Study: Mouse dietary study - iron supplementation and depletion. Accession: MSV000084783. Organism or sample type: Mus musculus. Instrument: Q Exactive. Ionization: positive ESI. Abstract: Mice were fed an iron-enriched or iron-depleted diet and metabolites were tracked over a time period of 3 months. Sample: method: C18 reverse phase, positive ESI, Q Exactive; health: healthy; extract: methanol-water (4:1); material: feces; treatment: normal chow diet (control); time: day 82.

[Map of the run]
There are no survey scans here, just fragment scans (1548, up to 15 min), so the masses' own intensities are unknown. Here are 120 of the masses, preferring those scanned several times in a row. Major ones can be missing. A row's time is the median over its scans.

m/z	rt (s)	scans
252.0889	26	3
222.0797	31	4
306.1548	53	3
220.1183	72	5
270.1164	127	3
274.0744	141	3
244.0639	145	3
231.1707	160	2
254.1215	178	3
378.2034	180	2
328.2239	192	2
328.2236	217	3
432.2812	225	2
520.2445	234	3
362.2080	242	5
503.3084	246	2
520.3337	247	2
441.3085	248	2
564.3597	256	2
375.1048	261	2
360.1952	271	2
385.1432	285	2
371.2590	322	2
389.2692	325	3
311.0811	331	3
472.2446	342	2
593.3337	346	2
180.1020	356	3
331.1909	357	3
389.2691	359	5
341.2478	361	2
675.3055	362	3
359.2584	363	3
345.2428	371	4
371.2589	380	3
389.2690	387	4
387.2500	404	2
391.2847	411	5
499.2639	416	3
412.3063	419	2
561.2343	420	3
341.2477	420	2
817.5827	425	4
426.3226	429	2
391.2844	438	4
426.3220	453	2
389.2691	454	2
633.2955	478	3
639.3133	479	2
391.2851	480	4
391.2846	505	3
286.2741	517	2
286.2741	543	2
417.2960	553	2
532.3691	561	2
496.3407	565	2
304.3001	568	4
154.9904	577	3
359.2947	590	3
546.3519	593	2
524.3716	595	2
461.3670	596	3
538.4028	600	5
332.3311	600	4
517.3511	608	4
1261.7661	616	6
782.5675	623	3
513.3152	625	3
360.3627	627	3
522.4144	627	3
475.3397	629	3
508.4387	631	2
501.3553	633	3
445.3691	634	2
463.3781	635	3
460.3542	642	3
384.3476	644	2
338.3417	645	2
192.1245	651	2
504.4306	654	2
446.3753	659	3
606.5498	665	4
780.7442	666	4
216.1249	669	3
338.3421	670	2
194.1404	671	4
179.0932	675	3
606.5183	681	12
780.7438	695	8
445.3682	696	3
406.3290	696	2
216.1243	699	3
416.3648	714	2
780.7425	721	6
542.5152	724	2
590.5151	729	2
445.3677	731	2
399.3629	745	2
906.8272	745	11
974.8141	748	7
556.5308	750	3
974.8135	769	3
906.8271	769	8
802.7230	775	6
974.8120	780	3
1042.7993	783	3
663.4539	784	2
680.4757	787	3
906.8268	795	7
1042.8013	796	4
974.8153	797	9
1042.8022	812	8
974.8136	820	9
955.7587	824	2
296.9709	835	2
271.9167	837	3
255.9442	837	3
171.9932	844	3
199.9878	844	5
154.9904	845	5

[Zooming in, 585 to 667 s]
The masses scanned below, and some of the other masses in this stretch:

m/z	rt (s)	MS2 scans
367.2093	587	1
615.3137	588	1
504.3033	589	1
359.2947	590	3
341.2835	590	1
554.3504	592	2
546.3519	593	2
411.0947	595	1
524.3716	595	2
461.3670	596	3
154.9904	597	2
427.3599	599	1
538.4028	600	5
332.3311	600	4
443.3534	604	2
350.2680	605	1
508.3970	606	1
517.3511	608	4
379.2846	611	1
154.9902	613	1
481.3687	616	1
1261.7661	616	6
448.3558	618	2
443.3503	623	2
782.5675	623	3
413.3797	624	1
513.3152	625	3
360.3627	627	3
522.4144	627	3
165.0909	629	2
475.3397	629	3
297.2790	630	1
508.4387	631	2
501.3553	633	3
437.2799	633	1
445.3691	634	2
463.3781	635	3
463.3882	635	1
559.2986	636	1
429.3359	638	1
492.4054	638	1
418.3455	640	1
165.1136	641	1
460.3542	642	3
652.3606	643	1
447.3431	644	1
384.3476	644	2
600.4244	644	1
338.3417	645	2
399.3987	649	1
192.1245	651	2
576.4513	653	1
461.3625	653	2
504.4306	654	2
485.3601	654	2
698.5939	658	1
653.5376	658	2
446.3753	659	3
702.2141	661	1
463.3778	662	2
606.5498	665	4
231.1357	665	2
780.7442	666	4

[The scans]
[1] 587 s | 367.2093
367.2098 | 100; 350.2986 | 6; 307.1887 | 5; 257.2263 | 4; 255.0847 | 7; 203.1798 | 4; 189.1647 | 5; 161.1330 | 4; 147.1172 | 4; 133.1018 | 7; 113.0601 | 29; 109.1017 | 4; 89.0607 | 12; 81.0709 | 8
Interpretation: Best ion formula, uncertain: C18H32NaO6+.
Annotated peaks:
m/z 367.2098 C18H32NaO6+ (precursor)
m/z 307.1887 C16H28NaO4+ loss of C2H4O2
m/z 255.0847 C10H16NaO6+
m/z 203.1798 C15H23+
m/z 189.1647 C14H21+
m/z 161.1330 C12H17+
m/z 147.1172 C11H15+
m/z 133.1018 C10H13+
m/z 113.0601 C6H9O2+
m/z 109.1017 C8H13+
m/z 89.0607 C4H9O2+
m/z 81.0709 C6H9+

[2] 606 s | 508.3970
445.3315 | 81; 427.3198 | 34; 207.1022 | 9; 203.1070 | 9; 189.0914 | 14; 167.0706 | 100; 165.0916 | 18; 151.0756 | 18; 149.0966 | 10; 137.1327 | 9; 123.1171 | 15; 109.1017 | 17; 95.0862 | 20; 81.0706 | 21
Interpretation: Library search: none. Formula: undetermined. Fragments with one fitting formula: 149.0966 C10H13O+, 137.1327 C10H17+, 123.1171 C9H15+, 109.1017 C8H13+, 95.0862 C7H11+, 81.0706 C6H9+.

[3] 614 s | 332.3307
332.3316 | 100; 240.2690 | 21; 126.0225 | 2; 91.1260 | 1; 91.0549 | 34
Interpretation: [M]+ of C23H42N; a weak lead is Benzyl-dimethyl-tetradecylammonium, CCCCCCCCCCCCCC[N+](C)(C)Cc1ccccc1 or something close to it. Likely class: Benzene and substituted derivatives.
Annotated peaks:
m/z 332.3316 C23H42N+ (precursor)
m/z 240.2690 C16H34N+ loss of C7H8
m/z 91.0549 C7H7+

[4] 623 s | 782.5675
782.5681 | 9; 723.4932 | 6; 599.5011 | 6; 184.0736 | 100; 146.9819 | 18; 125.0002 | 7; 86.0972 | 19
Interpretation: Best ion formula, uncertain: C42H82NNaO8P+.
Annotated peaks:
m/z 782.5681 C42H82NNaO8P+ (precursor)
m/z 723.4932 C39H73NaO8P+ loss of C3H9N
m/z 599.5011 C37H68NaO4+
m/z 146.9819 C2H5NaO4P+
m/z 86.0972 C5H12N+

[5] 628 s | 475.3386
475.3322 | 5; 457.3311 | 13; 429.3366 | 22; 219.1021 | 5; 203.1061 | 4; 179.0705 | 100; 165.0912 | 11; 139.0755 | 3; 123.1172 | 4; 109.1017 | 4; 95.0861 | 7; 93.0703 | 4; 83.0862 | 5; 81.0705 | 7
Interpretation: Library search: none. Formula: undetermined. Fragments with one fitting formula: 95.0861 C7H11+, 81.0705 C6H9+.

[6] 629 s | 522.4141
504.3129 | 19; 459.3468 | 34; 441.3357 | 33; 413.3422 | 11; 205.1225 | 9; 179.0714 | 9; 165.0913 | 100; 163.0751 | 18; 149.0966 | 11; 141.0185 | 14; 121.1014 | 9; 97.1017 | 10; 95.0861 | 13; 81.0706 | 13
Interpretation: Likely formula C31H52O5 ([M+NH4]+, ion C31H56NO5+). Likely class: Prenol lipids.
Annotated peaks:
m/z 459.3468 C29H47O4+
m/z 413.3422 C28H45O2+
m/z 205.1225 C13H17O2+
m/z 179.0714 C10H11O3+
m/z 165.0913 C10H13O2+
m/z 163.0751 C10H11O2+
m/z 149.0966 C10H13O+
m/z 141.0185 C6H5O4+
m/z 121.1014 C9H13+
m/z 97.1017 C7H13+
m/z 95.0861 C7H11+
m/z 81.0706 C6H9+

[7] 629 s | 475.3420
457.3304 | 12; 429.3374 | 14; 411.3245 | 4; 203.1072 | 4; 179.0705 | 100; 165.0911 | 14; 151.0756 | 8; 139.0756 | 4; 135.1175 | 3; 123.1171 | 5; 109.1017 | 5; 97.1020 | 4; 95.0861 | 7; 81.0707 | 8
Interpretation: Ion formula C29H47O5+; adduct and structure open. This scan alone may not settle the call.
Annotated peaks:
m/z 429.3374 C28H45O3+ loss of CH2O2
m/z 203.1072 C13H15O2+
m/z 179.0705 C10H11O3+
m/z 165.0911 C10H13O2+
m/z 151.0756 C9H11O2+
m/z 139.0756 C8H11O2+
m/z 123.1171 C9H15+
m/z 109.1017 C8H13+
m/z 97.1020 C7H13+
m/z 95.0861 C7H11+
m/z 81.0707 C6H9+

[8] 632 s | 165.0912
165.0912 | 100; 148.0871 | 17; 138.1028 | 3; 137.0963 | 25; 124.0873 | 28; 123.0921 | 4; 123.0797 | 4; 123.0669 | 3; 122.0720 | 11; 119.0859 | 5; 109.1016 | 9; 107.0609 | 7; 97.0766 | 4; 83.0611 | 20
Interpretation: Ion formula C10H13O2+; adduct and structure open. This scan alone may not settle the call.

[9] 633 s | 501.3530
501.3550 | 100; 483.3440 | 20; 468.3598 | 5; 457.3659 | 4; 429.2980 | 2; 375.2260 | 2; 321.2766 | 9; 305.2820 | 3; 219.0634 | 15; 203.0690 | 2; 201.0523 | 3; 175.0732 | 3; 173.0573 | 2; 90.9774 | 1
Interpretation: Likely formula C29H50O5 ([M+Na]+, ion C29H50NaO5+). Likely class: Prenol lipids.
Chance of each structure for C29H50O5 [M+Na]+:
CC1=C(C)C2(OO)OC(C)(CCCC(C)CCCC(C)CCCC(C)C)CCC23OC3(C)C1=O: 0.11
CC1=C2CCC(C)(CCCC(C)CCCC(C)CCCC(C)C)OC2(OO)C2(C)OC2(C)C1=O: 0.06
none of these: 0.83
Annotated peaks:
m/z 501.3550 C29H50NaO5+ (precursor)
m/z 457.3659 C28H50NaO3+ loss of CO2
m/z 429.2980 C25H42NaO4+ loss of C4H8O
m/z 321.2766 C19H38NaO2+
m/z 305.2820 C19H38NaO+
m/z 219.0634 C10H12NaO4+
m/z 203.0690 C10H12NaO3+
m/z 201.0523 C10H10NaO3+
m/z 175.0732 C9H12NaO2+
m/z 173.0573 C9H10NaO2+

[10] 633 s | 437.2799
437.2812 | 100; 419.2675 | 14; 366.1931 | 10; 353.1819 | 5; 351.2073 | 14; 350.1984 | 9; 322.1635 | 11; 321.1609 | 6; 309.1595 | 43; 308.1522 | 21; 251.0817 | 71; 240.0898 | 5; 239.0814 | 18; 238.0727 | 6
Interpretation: Likely formula C27H36N2O3 ([M+H]+, ion C27H37N2O3+). Likely class: Anthracenes.
Annotated peaks:
m/z 437.2812 C27H37N2O3+ (precursor)
m/z 351.2073 C22H27N2O2+ loss of C5H10O
m/z 321.1609 C20H21N2O2+
m/z 308.1522 C19H20N2O2+•
m/z 251.0817 C15H11N2O2+
m/z 239.0814 C14H11N2O2+

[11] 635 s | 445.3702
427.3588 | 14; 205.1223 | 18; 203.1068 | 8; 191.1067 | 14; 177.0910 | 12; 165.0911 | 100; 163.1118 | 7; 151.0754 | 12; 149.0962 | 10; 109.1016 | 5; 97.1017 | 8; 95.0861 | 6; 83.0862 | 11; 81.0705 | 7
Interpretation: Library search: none. Candidate ion formulas, none certain: C26H53O3S+, score 0.12. Fragments with one fitting formula: 149.0962 C10H13O+, 97.1017 C7H13+, 95.0861 C7H11+, 83.0862 C6H11+, 81.0705 C6H9+.

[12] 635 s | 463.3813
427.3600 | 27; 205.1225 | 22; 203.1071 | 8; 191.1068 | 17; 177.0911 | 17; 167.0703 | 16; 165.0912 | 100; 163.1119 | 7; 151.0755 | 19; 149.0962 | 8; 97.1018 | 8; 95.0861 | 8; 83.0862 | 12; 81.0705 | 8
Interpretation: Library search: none. Formula: undetermined. Fragments with one fitting formula: 163.1119 C11H15O+, 149.0962 C10H13O+, 97.1018 C7H13+, 95.0861 C7H11+, 83.0862 C6H11+, 81.0705 C6H9+.

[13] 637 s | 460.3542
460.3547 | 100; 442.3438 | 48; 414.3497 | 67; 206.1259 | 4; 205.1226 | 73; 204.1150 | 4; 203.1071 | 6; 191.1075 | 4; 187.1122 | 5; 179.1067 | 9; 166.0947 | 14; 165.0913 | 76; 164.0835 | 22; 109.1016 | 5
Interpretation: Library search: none. Candidate ion formulas, none certain: C27H46N3O3+, score 0.84; C25H51NO4P+, score 0.15. Top candidate: [M+H]+ of C27H45N3O3. Assuming C27H46N3O3+: fragments: 442.3438 C27H44N3O2+, 414.3497 C26H44N3O+, 205.1226 C13H17O2+, 203.1071 C13H15O2+, 191.1075 C12H15O2+, 187.1122 C13H15O+, 179.1067 C11H15O2+, 165.0913 C10H13O2+, 109.1016 C8H13+. Mass differences fit H2O to 442.3438, CH2O2 to 414.3497.

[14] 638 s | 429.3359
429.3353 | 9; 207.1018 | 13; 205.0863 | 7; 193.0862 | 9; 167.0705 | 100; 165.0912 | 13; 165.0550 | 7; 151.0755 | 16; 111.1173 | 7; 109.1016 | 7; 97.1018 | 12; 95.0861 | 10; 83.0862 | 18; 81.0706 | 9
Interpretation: Ion formula C28H45O3+; adduct and structure open. Likely class: Prenol lipids.
Annotated peaks:
m/z 429.3353 C28H45O3+ (precursor)
m/z 207.1018 C12H15O3+
m/z 205.0863 C12H13O3+
m/z 193.0862 C11H13O3+
m/z 167.0705 C9H11O3+
m/z 165.0912 C10H13O2+
m/z 165.0550 C9H9O3+
m/z 151.0755 C9H11O2+
m/z 111.1173 C8H15+
m/z 109.1016 C8H13+
m/z 97.1018 C7H13+
m/z 95.0861 C7H11+
m/z 83.0862 C6H11+
m/z 81.0706 C6H9+

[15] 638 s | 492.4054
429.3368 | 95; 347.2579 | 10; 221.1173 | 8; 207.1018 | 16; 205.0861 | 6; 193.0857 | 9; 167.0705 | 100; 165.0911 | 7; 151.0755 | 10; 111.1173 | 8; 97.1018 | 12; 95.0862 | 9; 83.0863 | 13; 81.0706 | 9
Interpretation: Best ion formula, uncertain: C30H54NO4+.
Annotated peaks:
m/z 429.3368 C28H45O3+
m/z 347.2579 C22H35O3+
m/z 221.1173 C13H17O3+
m/z 207.1018 C12H15O3+
m/z 205.0861 C12H13O3+
m/z 193.0857 C11H13O3+
m/z 167.0705 C9H11O3+
m/z 165.0911 C10H13O2+
m/z 151.0755 C9H11O2+
m/z 111.1173 C8H15+
m/z 97.1018 C7H13+
m/z 95.0862 C7H11+
m/z 83.0863 C6H11+
m/z 81.0706 C6H9+

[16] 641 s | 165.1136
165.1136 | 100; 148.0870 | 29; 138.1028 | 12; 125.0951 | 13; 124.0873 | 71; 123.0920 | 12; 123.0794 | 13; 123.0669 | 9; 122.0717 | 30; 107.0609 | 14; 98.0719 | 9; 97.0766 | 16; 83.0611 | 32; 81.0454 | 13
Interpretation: Ion formula C8H13N4+; adduct and structure open.
Annotated peaks:
m/z 165.1136 C8H13N4+ (precursor)
m/z 148.0870 C8H10N3+ loss of NH3
m/z 138.1028 C7H12N3+ loss of HCN
m/z 124.0873 C6H10N3+ loss of C2H3N
m/z 123.0920 C7H11N2+ loss of CH2N2
m/z 123.0794 C6H9N3+•
m/z 123.0669 C5H7N4+ loss of C3H6
m/z 122.0717 C6H8N3+ loss of C2H5N
m/z 107.0609 C6H7N2+ loss of C2H6N2
m/z 98.0719 C4H8N3+ loss of C4H5N
m/z 97.0766 C5H9N2+ loss of C3H4N2
m/z 83.0611 C4H7N2+ loss of C4H6N2
m/z 81.0454 C4H5N2+ loss of C4H8N2

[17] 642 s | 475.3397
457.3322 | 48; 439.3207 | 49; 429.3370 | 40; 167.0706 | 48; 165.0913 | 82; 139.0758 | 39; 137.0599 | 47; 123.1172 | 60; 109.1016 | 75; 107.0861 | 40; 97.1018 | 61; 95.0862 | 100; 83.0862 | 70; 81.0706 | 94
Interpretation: Best ion formula, uncertain: C29H47O5+.
Annotated peaks:
m/z 457.3322 C29H45O4+ loss of H2O
m/z 439.3207 C29H43O3+ loss of 2 H2O
m/z 429.3370 C28H45O3+ loss of CH2O2
m/z 167.0706 C9H11O3+
m/z 165.0913 C10H13O2+
m/z 139.0758 C8H11O2+
m/z 137.0599 C8H9O2+
m/z 123.1172 C9H15+
m/z 109.1016 C8H13+
m/z 107.0861 C8H11+
m/z 97.1018 C7H13+
m/z 95.0862 C7H11+
m/z 83.0862 C6H11+
m/z 81.0706 C6H9+

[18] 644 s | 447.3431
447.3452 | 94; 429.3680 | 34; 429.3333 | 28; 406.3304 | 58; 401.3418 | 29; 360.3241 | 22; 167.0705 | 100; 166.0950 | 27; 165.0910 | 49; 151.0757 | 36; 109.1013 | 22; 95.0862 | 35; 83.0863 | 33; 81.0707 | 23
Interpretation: Level 4: C23H47N2O6+.
Annotated peaks:
m/z 447.3452 C23H47N2O6+ (precursor)
m/z 429.3333 C23H45N2O5+ loss of H2O
m/z 167.0705 C9H11O3+
m/z 165.0910 C10H13O2+
m/z 151.0757 C9H11O2+
m/z 109.1013 C8H13+
m/z 95.0862 C7H11+
m/z 83.0863 C6H11+
m/z 81.0707 C6H9+

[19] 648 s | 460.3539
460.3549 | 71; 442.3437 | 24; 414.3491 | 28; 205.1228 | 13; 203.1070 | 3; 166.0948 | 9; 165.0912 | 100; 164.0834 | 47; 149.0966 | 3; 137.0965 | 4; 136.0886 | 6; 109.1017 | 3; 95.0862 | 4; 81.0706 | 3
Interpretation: Ion C27H46N3O3+; neutral C27H45N3O3, RDBE 7; structure open.
Annotated peaks:
m/z 460.3549 C27H46N3O3+ (precursor)
m/z 442.3437 C27H44N3O2+ loss of H2O
m/z 414.3491 C26H44N3O+ loss of CH2O2
m/z 205.1228 C13H17O2+
m/z 165.0912 C10H13O2+
m/z 164.0834 C10H12O2+•
m/z 95.0862 C7H11+

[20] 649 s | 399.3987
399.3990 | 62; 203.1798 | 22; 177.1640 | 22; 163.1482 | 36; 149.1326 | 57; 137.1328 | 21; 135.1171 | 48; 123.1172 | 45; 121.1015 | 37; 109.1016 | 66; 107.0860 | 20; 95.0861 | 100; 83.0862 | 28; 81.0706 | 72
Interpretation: Ion formula C29H51+; adduct and structure open. Likely class: Steroids and steroid derivatives.
Annotated peaks:
m/z 399.3990 C29H51+ (precursor)
m/z 203.1798 C15H23+
m/z 177.1640 C13H21+
m/z 163.1482 C12H19+
m/z 149.1326 C11H17+
m/z 137.1328 C10H17+
m/z 135.1171 C10H15+
m/z 123.1172 C9H15+
m/z 121.1015 C9H13+
m/z 109.1016 C8H13+
m/z 107.0860 C8H11+
m/z 95.0861 C7H11+
m/z 83.0862 C6H11+
m/z 81.0706 C6H9+

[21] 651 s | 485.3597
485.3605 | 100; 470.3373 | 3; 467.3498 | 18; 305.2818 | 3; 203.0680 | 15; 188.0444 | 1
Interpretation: Likely formula C29H50O4 ([M+Na]+, ion C29H50NaO4+).
Chance of each structure for C29H50O4 [M+Na]+:
CC1=C(CCC(C)(O)CCCC(C)CCCC(C)CCCC(C)C)C(=O)C2(C)OC2(C)C1=O: 0.12
CC1=C(C)C(=O)C2(CCC(C)(O)CCCC(C)CCCC(C)CCCC(C)C)OC2(C)C1=O: 0.08
CC1=C(C)C(=O)C(CCC(C)(O)CCCC(C)CCCC(C)CCCC(C)CO)=C(C)C1=O: 0.07
CC1=C(C)C2(O)OC(C)(CCCC(C)CCCC(C)CCCC(C)CO)CCC2=C(C)C1=O (in silico): 0.03
none of these: 0.70
Annotated peaks:
m/z 485.3605 C29H50NaO4+ (precursor)
m/z 470.3373 C28H47NaO4+•
m/z 467.3498 C29H48NaO3+ loss of H2O
m/z 305.2818 C19H38NaO+
m/z 203.0680 C10H12NaO3+

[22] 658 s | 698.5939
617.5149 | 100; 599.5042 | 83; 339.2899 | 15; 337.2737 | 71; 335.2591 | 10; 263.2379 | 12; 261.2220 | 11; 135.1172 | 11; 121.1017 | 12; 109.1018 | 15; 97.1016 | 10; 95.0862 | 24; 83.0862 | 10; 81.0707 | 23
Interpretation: Best ion formula, uncertain: C41H80NO7+.
Annotated peaks:
m/z 617.5149 C39H69O5+
m/z 599.5042 C39H67O4+
m/z 339.2899 C21H39O3+
m/z 337.2737 C21H37O3+
m/z 335.2591 C21H35O3+
m/z 263.2379 C18H31O+
m/z 261.2220 C18H29O+
m/z 135.1172 C10H15+
m/z 121.1017 C9H13+
m/z 109.1018 C8H13+
m/z 97.1016 C7H13+
m/z 95.0862 C7H11+
m/z 83.0862 C6H11+
m/z 81.0707 C6H9+

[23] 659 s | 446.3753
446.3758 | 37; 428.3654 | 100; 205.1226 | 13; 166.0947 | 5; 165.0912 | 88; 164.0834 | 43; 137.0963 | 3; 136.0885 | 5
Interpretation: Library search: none. Candidate ion formulas, none certain: C27H48N3O2+, score 0.85. Top candidate: [M+H]+ of C27H47N3O2. Assuming C27H48N3O2+: fragments: 428.3654 C27H46N3O+, 205.1226 C13H17O2+, 165.0912 C10H13O2+. Mass differences fit H2O to 428.3654.

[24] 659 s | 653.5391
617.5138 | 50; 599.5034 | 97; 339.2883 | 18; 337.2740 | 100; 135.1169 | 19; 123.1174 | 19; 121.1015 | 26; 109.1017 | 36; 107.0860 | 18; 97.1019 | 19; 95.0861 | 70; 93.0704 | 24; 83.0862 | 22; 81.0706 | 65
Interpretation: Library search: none. Formula: undetermined. Fragments with one fitting formula: 135.1169 C10H15+, 123.1174 C9H15+, 121.1015 C9H13+, 109.1017 C8H13+, 107.0860 C8H11+, 97.1019 C7H13+, 95.0861 C7H11+, 93.0704 C7H9+, 83.0862 C6H11+, 81.0706 C6H9+.

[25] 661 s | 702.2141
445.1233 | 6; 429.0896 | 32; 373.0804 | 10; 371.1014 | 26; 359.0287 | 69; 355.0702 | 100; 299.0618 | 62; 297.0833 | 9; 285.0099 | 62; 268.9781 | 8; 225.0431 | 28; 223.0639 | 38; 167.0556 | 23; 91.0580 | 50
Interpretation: Likely siloxane background ion.

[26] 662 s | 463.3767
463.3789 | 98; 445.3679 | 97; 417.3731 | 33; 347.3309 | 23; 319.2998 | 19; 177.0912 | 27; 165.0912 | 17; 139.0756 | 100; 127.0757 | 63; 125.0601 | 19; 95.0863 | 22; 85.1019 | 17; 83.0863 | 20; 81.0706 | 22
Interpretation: Likely formula C29H50O4 ([M+H]+, ion C29H51O4+).
Chance of each structure for C29H50O4 [M+H]+:
Alpha-Tocospiro A, CC(=O)C1(O)C(C)=C(C)C(=O)C12CCC(C)(CCCC(C)CCCC(C)CCCC(C)C)O2: 0.15
CC(=O)C12OC(C)(CCCC(C)CCCC(C)CCCC(C)C)CCC1(O)C(=O)C(C)=C2C: 0.09
CC1=C(CCC(C)(O)CCCC(C)CCCC(C)CCCC(C)C)C(=O)C2(C)OC2(C)C1=O: 0.05
CC1=C(C)C(=O)C2(C)OC(C)(CCCC(C)CCCC(C)CCCC(C)C)CCC2(O)C1=O: 0.04
CC1=C(C)C(=O)C2(CCC(C)(O)CCCC(C)CCCC(C)CCCC(C)C)OC2(C)C1=O: 0.04
none of these: 0.63
Annotated peaks:
m/z 463.3789 C29H51O4+ (precursor)
m/z 445.3679 C29H49O3+ loss of H2O
m/z 417.3731 C28H49O2+ loss of CH2O2
m/z 347.3309 C24H43O+
m/z 319.2998 C22H39O+
m/z 177.0912 C11H13O2+
m/z 165.0912 C10H13O2+
m/z 139.0756 C8H11O2+
m/z 127.0757 C7H11O2+
m/z 125.0601 C7H9O2+
m/z 95.0863 C7H11+
m/z 85.1019 C6H13+
m/z 83.0863 C6H11+
m/z 81.0706 C6H9+

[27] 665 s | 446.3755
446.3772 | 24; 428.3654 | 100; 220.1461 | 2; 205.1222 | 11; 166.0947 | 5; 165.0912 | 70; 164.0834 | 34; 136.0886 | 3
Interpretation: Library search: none. Candidate ion formulas, none certain: C27H48N3O2+, score 0.76. Top candidate: [M+H]+ of C27H47N3O2. Assuming C27H48N3O2+: peaks explained: 428.3654 C27H46N3O+, 205.1222 C13H17O2+, 165.0912 C10H13O2+. Mass differences fit H2O to 428.3654.

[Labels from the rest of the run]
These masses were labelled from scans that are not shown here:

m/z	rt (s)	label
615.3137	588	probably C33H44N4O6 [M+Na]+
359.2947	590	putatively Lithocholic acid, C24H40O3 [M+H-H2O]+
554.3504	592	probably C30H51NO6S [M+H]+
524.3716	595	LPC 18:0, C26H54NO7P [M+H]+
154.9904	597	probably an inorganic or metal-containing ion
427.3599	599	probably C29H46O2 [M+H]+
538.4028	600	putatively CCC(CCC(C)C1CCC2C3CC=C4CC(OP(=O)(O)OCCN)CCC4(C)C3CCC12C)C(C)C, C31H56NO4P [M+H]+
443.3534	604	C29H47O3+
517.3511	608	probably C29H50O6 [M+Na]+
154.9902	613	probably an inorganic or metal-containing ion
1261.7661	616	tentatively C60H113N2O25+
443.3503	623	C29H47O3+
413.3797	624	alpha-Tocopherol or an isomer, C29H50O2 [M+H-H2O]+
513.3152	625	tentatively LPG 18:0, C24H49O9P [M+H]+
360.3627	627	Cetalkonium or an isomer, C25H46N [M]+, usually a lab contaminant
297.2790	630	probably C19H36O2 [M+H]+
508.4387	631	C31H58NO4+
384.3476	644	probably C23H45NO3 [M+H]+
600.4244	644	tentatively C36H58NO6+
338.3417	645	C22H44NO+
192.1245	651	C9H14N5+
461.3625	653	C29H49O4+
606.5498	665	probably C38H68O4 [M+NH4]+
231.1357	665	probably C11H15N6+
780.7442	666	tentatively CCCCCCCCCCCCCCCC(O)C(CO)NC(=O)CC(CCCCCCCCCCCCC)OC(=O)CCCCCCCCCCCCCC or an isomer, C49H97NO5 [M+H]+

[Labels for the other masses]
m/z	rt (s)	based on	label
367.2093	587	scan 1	tentatively C18H32NaO6+
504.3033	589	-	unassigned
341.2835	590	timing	probably [M+H-2H2O]+ of the molecule that gives 359.2947 (putatively Lithocholic acid)
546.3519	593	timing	probably [M+Na]+ of the molecule that gives 524.3716 (LPC 18:0)
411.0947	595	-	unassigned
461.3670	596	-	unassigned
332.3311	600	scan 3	tentatively Benzyl-dimethyl-tetradecylammonium or an isomer, C23H42N [M]+, usually a lab contaminant
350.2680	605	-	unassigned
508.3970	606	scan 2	unassigned
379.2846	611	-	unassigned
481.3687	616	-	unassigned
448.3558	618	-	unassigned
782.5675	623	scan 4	tentatively C42H82NNaO8P+
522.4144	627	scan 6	probably C31H52O5 [M+NH4]+
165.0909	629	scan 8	probably C10H13O2+
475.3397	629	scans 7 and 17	probably C29H47O5+
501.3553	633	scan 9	probably C29H50O5 [M+Na]+
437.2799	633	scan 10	probably C27H36N2O3 [M+H]+
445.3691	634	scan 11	unassigned
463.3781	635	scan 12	unassigned
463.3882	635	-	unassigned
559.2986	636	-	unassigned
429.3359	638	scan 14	C28H45O3+
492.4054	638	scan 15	tentatively C30H54NO4+
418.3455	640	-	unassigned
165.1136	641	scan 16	C8H13N4+
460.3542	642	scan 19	C27H46N3O3+
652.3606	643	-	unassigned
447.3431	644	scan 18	C23H47N2O6+
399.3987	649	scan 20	C29H51+
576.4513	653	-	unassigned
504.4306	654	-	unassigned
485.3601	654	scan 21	probably C29H50O4 [M+Na]+
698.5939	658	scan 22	tentatively C41H80NO7+
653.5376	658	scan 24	unassigned
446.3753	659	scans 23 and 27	unassigned
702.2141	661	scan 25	probably a siloxane background ion
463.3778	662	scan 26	probably C29H50O4 [M+H]+

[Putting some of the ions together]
- At 590 s, 2 masses probably come from one molecule, putatively Lithocholic acid (C24H40O3): 359.2947 [M+H-H2O]+ and 341.2835 [M+H-2H2O]+.
- At 595 s, 2 masses probably come from one molecule, LPC 18:0 (C26H54NO7P): 524.3716 [M+H]+ and 546.3519 [M+Na]+.